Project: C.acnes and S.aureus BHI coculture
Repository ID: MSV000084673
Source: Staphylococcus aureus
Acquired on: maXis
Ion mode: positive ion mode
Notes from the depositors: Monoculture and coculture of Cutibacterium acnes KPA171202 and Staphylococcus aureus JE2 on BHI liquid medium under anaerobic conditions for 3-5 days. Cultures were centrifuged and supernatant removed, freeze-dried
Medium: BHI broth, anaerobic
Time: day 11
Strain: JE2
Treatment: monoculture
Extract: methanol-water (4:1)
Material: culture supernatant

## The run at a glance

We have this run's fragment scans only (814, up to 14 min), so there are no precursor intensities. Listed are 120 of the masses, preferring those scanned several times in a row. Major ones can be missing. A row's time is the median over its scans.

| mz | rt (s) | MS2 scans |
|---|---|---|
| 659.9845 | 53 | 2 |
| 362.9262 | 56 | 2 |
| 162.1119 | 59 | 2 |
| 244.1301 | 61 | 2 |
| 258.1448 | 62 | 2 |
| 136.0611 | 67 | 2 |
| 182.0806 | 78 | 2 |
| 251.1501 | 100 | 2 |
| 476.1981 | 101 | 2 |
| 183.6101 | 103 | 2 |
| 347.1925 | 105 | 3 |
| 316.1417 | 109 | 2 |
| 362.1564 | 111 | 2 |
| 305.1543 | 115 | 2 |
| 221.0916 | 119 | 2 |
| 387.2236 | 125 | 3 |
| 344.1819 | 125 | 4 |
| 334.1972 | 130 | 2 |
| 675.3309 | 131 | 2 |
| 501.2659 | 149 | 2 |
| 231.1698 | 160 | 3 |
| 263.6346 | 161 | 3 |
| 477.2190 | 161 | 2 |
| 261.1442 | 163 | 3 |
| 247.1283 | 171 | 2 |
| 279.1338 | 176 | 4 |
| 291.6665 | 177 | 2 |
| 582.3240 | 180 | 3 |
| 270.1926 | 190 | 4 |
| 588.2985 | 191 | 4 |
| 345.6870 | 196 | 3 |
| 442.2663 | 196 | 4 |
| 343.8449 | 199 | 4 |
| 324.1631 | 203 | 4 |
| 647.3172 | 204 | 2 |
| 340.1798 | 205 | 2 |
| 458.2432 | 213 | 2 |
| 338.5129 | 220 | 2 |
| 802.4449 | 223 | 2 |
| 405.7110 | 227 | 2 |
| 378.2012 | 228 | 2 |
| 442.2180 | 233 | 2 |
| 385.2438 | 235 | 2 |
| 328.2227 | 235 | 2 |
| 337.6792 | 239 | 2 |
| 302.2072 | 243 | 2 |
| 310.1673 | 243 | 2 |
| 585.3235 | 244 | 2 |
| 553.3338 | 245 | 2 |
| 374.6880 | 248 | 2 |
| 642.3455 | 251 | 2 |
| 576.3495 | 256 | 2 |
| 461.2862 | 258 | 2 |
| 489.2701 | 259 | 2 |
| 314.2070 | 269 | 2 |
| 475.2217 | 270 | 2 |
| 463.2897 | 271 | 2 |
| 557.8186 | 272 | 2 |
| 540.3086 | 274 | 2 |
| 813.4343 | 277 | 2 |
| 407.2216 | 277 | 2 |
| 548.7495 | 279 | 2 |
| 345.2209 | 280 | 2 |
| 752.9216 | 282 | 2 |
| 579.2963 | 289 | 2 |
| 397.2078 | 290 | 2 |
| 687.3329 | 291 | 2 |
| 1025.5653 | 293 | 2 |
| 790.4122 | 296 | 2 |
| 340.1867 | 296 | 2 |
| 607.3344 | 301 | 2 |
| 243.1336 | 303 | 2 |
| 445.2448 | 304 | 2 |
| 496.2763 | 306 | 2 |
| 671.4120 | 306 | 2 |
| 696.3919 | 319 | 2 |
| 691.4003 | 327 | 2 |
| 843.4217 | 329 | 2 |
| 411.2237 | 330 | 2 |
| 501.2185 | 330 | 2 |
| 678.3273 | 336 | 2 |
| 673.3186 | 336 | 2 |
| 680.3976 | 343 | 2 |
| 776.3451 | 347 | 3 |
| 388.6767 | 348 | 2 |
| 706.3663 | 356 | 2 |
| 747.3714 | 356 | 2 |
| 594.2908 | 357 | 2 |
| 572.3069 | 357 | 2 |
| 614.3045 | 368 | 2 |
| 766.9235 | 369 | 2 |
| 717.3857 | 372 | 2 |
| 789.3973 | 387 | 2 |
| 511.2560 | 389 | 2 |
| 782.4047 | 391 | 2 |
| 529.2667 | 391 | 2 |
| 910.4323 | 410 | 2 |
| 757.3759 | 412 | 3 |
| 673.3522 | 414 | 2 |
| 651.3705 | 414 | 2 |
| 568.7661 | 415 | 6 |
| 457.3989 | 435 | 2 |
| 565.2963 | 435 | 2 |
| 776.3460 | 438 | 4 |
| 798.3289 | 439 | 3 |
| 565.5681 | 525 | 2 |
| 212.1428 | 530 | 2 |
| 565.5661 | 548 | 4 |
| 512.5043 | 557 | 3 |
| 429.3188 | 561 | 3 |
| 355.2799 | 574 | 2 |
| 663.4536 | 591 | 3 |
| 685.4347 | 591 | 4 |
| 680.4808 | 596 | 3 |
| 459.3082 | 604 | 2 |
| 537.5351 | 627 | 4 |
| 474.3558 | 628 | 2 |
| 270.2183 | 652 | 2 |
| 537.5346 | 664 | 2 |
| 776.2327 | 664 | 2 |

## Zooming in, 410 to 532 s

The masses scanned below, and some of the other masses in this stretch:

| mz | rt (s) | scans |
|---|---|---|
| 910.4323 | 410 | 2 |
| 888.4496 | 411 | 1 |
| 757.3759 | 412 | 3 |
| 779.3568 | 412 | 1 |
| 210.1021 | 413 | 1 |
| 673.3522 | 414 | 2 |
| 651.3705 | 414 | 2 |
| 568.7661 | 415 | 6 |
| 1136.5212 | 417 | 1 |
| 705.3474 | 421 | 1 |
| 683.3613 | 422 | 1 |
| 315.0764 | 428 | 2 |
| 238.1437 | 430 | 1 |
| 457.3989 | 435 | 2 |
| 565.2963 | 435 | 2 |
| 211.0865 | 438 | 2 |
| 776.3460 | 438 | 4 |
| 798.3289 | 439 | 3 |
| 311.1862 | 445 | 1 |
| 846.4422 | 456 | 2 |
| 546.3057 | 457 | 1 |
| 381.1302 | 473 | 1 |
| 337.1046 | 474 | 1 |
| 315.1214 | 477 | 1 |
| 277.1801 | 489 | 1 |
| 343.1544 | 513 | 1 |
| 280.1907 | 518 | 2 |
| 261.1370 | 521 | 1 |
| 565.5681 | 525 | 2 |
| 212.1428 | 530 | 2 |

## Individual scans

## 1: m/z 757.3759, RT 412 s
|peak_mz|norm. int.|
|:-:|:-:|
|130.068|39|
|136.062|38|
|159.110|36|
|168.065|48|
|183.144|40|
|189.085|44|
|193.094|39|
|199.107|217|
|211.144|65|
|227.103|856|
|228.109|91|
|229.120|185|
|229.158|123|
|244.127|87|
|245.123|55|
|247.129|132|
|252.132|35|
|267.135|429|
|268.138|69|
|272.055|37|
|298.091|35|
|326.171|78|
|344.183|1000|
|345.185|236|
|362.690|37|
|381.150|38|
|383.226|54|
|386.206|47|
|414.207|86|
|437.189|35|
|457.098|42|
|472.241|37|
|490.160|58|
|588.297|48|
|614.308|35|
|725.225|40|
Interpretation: Ion formula probably C37H53N6O11+. Confidence 0.78.
Peaks: 168.065 C8H10NO3+; 189.085 C7H13N2O4+; 199.107 C9H15N2O3+; 211.144 C11H19N2O2+; 227.103 C11H11N6+; 229.120 C13H15N3O+•; 229.158 C16H21O+; 245.123 C9H17N4O4+; 247.129 C11H15N6O+; 267.135 C14H15N6+; 386.206 C21H28N3O4+; 414.207 C15H32N3O10+

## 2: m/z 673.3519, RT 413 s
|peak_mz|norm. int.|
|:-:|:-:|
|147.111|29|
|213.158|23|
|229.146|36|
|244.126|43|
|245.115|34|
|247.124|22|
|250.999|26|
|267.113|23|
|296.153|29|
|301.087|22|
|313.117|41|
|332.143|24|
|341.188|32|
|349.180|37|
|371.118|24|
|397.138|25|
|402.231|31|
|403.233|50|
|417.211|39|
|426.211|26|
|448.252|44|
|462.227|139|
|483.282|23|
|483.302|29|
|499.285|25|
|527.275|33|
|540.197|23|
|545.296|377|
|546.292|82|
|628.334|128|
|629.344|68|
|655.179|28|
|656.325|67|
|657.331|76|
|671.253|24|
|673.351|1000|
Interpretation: Ion C31H50N6NaO9+, likely [M+Na]+ of C31H50N6O9; structure open. A better scan would help confirm this. Confidence 0.72.
Peaks: 213.158 C11H21N2O2+; 244.126 C8H19N3NaO4+; 247.124 C8H20N2NaO5+; 462.227 C28H32NO5+; 527.275 C29H39N2O7+; 656.325 C31H47N5NaO9+ loss of NH3; 657.331 C31H48N5NaO9+•; 673.351 precursor

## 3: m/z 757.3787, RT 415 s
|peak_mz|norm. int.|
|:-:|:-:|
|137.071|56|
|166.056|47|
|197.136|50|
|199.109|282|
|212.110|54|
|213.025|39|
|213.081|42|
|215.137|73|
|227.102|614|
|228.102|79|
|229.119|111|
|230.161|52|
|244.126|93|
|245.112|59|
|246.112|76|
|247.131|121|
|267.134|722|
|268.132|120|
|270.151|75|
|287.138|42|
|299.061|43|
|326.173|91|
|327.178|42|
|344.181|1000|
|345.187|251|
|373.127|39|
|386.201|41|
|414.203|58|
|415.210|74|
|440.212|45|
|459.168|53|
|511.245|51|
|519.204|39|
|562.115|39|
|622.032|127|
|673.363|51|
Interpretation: Ion formula probably C37H53N6O11+. Confidence 0.78.
Peaks: 137.071 C7H9N2O+; 199.109 C12H13N3+•; 229.119 C11H13N6+; 245.112 C10H17N2O5+; 246.112 C14H16NO3+; 247.131 C13H17N3O2+•; 267.134 C14H15N6+; 268.132 C17H18NO2+; 287.138 C16H19N2O3+; 326.173 C20H24NO3+; 414.203 C27H28NO3+; 459.168 C18H27N4O10+

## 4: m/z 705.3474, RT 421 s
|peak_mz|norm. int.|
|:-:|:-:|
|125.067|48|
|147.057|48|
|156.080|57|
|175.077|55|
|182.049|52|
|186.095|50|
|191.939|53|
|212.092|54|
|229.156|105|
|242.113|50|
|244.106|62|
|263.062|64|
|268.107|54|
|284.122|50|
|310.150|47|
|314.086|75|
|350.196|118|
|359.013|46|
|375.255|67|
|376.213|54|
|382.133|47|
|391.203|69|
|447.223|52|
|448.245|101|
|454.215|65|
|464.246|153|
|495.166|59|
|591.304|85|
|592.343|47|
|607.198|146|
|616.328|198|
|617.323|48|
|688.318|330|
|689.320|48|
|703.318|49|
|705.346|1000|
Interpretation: Losses from the precursor: NH3 to 688.318. Fragments with one fitting formula: 156.080 C11H10N+. Tentative formulas, best first: C42H49N4O4S+ 0.08. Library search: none.

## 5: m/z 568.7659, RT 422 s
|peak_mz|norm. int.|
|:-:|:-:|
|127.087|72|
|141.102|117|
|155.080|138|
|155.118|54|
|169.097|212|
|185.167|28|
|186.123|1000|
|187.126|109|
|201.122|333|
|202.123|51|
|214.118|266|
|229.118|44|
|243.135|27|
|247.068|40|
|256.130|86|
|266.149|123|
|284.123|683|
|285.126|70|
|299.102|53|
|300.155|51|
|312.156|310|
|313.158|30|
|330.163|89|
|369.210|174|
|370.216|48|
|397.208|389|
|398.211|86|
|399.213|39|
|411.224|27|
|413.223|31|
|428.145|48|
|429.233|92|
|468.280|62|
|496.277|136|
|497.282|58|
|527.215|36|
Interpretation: Fragments with one fitting formula: 155.118 C8H15N2O+, 141.102 C7H13N2O+, 127.087 C6H11N2O+. No confident formula. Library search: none.

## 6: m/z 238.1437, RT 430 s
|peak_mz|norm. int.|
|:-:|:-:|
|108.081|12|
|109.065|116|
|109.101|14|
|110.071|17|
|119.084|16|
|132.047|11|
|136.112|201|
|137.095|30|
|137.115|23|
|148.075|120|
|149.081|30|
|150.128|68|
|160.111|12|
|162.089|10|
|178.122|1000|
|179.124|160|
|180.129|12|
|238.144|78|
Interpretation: Ion C13H20NO3+, likely [M+H]+ of C13H19NO3; structure open. Confidence 0.85.
Peaks: 109.065 C7H9O+; 136.112 C9H14N+; 148.075 C9H10NO+ loss of C4H10O2; 150.128 C10H16N+ loss of C3H4O3; 178.122 C11H16NO+ loss of C2H4O2; 238.144 precursor

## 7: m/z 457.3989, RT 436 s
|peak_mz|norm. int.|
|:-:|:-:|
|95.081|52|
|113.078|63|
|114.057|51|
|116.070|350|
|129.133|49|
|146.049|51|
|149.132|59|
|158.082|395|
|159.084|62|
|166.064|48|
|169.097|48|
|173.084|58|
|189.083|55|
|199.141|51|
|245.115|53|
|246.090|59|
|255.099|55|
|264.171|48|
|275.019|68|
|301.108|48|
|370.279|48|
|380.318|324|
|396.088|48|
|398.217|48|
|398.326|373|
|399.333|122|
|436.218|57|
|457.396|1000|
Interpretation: Ion formula C26H53N2O4+; adduct and structure open. A better scan would help confirm this.

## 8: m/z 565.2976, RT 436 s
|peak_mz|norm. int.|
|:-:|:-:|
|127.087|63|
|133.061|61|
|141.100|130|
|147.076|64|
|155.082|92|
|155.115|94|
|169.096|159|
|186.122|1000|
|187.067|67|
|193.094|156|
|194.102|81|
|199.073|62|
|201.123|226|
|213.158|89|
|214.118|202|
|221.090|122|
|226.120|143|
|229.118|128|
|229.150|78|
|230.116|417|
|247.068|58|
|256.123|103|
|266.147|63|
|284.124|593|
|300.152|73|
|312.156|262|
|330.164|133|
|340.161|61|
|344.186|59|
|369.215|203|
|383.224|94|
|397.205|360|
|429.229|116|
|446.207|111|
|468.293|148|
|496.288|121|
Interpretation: No confident formula. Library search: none.

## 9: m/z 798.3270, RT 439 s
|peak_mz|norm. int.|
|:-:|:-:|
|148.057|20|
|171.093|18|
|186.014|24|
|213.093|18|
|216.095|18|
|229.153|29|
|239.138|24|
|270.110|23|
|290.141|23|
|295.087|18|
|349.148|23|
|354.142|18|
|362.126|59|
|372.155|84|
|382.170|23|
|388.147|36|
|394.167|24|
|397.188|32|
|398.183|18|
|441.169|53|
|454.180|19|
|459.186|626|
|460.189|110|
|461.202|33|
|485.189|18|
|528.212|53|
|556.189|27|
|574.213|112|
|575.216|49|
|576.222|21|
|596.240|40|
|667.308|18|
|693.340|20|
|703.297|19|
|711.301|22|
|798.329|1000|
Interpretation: Ion C35H49N7NaO13+, likely [M+Na]+ of C35H49N7O13; structure open. Confidence 0.89. Likely class: Polypeptides. This ion alone may not settle the call.
Peaks: 229.153 C11H21N2O3+; 798.329 precursor

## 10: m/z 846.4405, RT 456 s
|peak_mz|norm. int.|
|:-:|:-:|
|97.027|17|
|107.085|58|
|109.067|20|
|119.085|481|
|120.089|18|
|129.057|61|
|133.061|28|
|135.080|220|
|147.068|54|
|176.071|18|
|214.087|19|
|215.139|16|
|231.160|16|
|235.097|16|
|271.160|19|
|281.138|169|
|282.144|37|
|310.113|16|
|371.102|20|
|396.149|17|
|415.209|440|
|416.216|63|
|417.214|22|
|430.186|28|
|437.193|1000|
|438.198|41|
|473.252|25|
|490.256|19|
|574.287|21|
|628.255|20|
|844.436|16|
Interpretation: Fragments with one fitting formula: 135.080 C9H11O+, 119.085 C9H11+, 107.085 C8H11+. No confident formula. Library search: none.

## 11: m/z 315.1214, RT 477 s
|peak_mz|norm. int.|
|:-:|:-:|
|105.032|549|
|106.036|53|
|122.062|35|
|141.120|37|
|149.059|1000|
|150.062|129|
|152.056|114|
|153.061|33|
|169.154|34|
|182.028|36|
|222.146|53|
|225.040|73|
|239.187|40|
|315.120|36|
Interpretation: Tentative formulas, best first: C18H19O5+ 0.62. If right, neutral C18H18O5, [M+H]+. Assuming C18H19O5+: peaks explained: 149.059 C9H9O2+, 105.032 C7H5O+. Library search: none.

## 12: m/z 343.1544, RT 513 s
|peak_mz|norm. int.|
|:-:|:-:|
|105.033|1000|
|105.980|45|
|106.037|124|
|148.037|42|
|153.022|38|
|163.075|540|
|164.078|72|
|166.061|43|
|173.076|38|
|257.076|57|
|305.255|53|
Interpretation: [M+H]+ of C20H22O5; best candidate, uncertain: Di(propylene glycol) dibenzoate, CC(COCC(C)OC(=O)c1ccccc1)OC(=O)c1ccccc1. Confidence 0.59. Likely class: Benzene and substituted derivatives.
Peaks: 105.033 C7H5O+; 163.075 C10H11O2+
Possible structures for C20H22O5 [M+H]+ (probability): 0.59 Di(propylene glycol) dibenzoate, CC(COCC(C)OC(=O)c1ccccc1)OC(=O)c1ccccc1; 0.11 2-(2-benzoyloxypropoxy)propyl benzoate, CC(COC(=O)c1ccccc1)OCC(C)OC(=O)c1ccccc1; 0.10 3-(3-benzoyloxypropoxy)propyl benzoate, O=C(OCCCOCCCOC(=O)c1ccccc1)c1ccccc1; 0.09 2-(1-benzoyloxypropan-2-yloxy)propyl benzoate, CC(COC(=O)c1ccccc1)OC(C)COC(=O)c1ccccc1; 0.11 other

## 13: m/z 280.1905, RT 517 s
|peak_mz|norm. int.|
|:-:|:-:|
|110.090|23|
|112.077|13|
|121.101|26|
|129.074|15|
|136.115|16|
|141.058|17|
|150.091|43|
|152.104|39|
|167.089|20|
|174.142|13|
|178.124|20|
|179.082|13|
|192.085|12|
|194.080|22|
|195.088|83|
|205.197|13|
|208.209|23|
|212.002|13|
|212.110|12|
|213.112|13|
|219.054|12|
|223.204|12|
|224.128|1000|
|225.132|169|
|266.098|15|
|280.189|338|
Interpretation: Losses from the precursor: C4H8 to 224.128. Tentative formulas, best first: C16H26NO3+ 0.69. If right, neutral C16H25NO3, [M+H]+. Assuming C16H26NO3+: assigned product ions: 224.128 C12H18NO3+, 150.091 C9H12NO+. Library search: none.

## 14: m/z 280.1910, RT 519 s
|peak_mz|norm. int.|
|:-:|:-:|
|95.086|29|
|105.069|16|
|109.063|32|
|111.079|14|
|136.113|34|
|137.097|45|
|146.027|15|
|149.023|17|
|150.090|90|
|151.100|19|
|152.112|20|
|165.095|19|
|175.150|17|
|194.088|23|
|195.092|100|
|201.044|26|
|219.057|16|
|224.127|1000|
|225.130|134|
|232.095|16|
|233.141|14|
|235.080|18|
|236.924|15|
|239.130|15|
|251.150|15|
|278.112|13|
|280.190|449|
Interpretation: Losses from the precursor: C4H8 to 224.127. Tentative formulas, best first: C16H26NO3+ 0.69. If right, neutral C16H25NO3, [M+H]+. Assuming C16H26NO3+: fragment formulas: 224.127 C12H18NO3+, 150.090 C9H12NO+. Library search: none.

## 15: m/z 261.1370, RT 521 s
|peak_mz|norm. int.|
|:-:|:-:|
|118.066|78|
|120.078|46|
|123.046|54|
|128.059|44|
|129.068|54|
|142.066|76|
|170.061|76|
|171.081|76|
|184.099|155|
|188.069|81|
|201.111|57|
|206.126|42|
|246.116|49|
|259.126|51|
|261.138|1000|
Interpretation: Ion formula probably C18H17N2+. A better scan would help confirm this.

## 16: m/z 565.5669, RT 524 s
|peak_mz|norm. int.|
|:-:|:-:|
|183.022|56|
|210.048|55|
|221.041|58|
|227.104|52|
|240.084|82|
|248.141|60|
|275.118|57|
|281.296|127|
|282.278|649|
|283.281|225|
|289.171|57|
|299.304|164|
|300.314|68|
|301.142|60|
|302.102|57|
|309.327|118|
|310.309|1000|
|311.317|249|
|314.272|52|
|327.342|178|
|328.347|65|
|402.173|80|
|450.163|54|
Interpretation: Likely N-[2-(hexadecanoylamino)ethyl]octadecanamide, CCCCCCCCCCCCCCCCCC(=O)NCCNC(=O)CCCCCCCCCCCCCCC or a close isomer (C36H72N2O2, [M+H]+). Confidence 0.74. Likely class: Fatty Acyls. A better scan would help confirm this.
Peaks: 282.278 C18H36NO+; 299.304 C18H39N2O+; 310.309 C20H40NO+

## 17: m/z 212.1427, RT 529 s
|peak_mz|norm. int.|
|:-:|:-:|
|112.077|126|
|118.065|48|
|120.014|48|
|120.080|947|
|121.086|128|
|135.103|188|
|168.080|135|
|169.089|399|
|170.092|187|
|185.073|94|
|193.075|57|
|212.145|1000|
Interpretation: Fragments with one fitting formula: 120.080 C8H10N+, 118.065 C8H8N+. Often a marker: 120.080 (phenylalanine immonium); isomers are possible. No confident formula. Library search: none.

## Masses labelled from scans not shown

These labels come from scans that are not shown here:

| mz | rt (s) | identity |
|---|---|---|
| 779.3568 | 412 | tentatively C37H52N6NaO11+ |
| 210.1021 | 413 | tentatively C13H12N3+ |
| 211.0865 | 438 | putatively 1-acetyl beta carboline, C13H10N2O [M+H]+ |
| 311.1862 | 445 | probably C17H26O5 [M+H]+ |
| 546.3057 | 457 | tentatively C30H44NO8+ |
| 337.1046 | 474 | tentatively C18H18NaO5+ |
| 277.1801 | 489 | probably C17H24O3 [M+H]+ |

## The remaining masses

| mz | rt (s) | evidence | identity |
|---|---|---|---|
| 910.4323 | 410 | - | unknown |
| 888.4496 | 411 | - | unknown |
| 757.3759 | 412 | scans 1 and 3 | tentatively C37H53N6O11+ |
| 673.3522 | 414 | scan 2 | probably C31H50N6O9 [M+Na]+ |
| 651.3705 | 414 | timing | probably [M+H]+ of the molecule that gives 673.3522 (C31H50N6O9) |
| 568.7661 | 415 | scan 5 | unknown |
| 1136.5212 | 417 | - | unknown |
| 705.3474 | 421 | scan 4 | unknown |
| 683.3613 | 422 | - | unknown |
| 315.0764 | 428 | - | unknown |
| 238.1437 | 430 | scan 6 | probably C13H19NO3 [M+H]+ |
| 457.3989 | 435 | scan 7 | probably C26H53N2O4+ |
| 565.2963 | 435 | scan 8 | unknown |
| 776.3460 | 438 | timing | probably [M+H]+ of the molecule that gives 798.3289 (C35H49N7O13) |
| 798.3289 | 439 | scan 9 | probably C35H49N7O13 [M+Na]+ |
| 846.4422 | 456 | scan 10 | unknown |
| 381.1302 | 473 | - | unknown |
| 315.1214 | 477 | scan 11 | unknown |
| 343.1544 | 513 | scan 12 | tentatively Di(propylene glycol) dibenzoate, C20H22O5 [M+H]+, usually a lab contaminant |
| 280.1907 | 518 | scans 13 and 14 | unknown |
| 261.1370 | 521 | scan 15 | tentatively C18H17N2+ |
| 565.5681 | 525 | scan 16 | likely N-[2-(hexadecanoylamino)ethyl]octadecanamide or an isomer, C36H72N2O2 [M+H]+, usually a lab contaminant |
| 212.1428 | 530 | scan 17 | unknown |

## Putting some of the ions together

- At 414 s, 2 masses probably come from one molecule, C31H50N6O9: 673.3522 [M+Na]+ and 651.3705 [M+H]+.
- At 439 s, 2 masses probably come from one molecule, C35H49N7O13: 798.3289 [M+Na]+ and 776.3460 [M+H]+.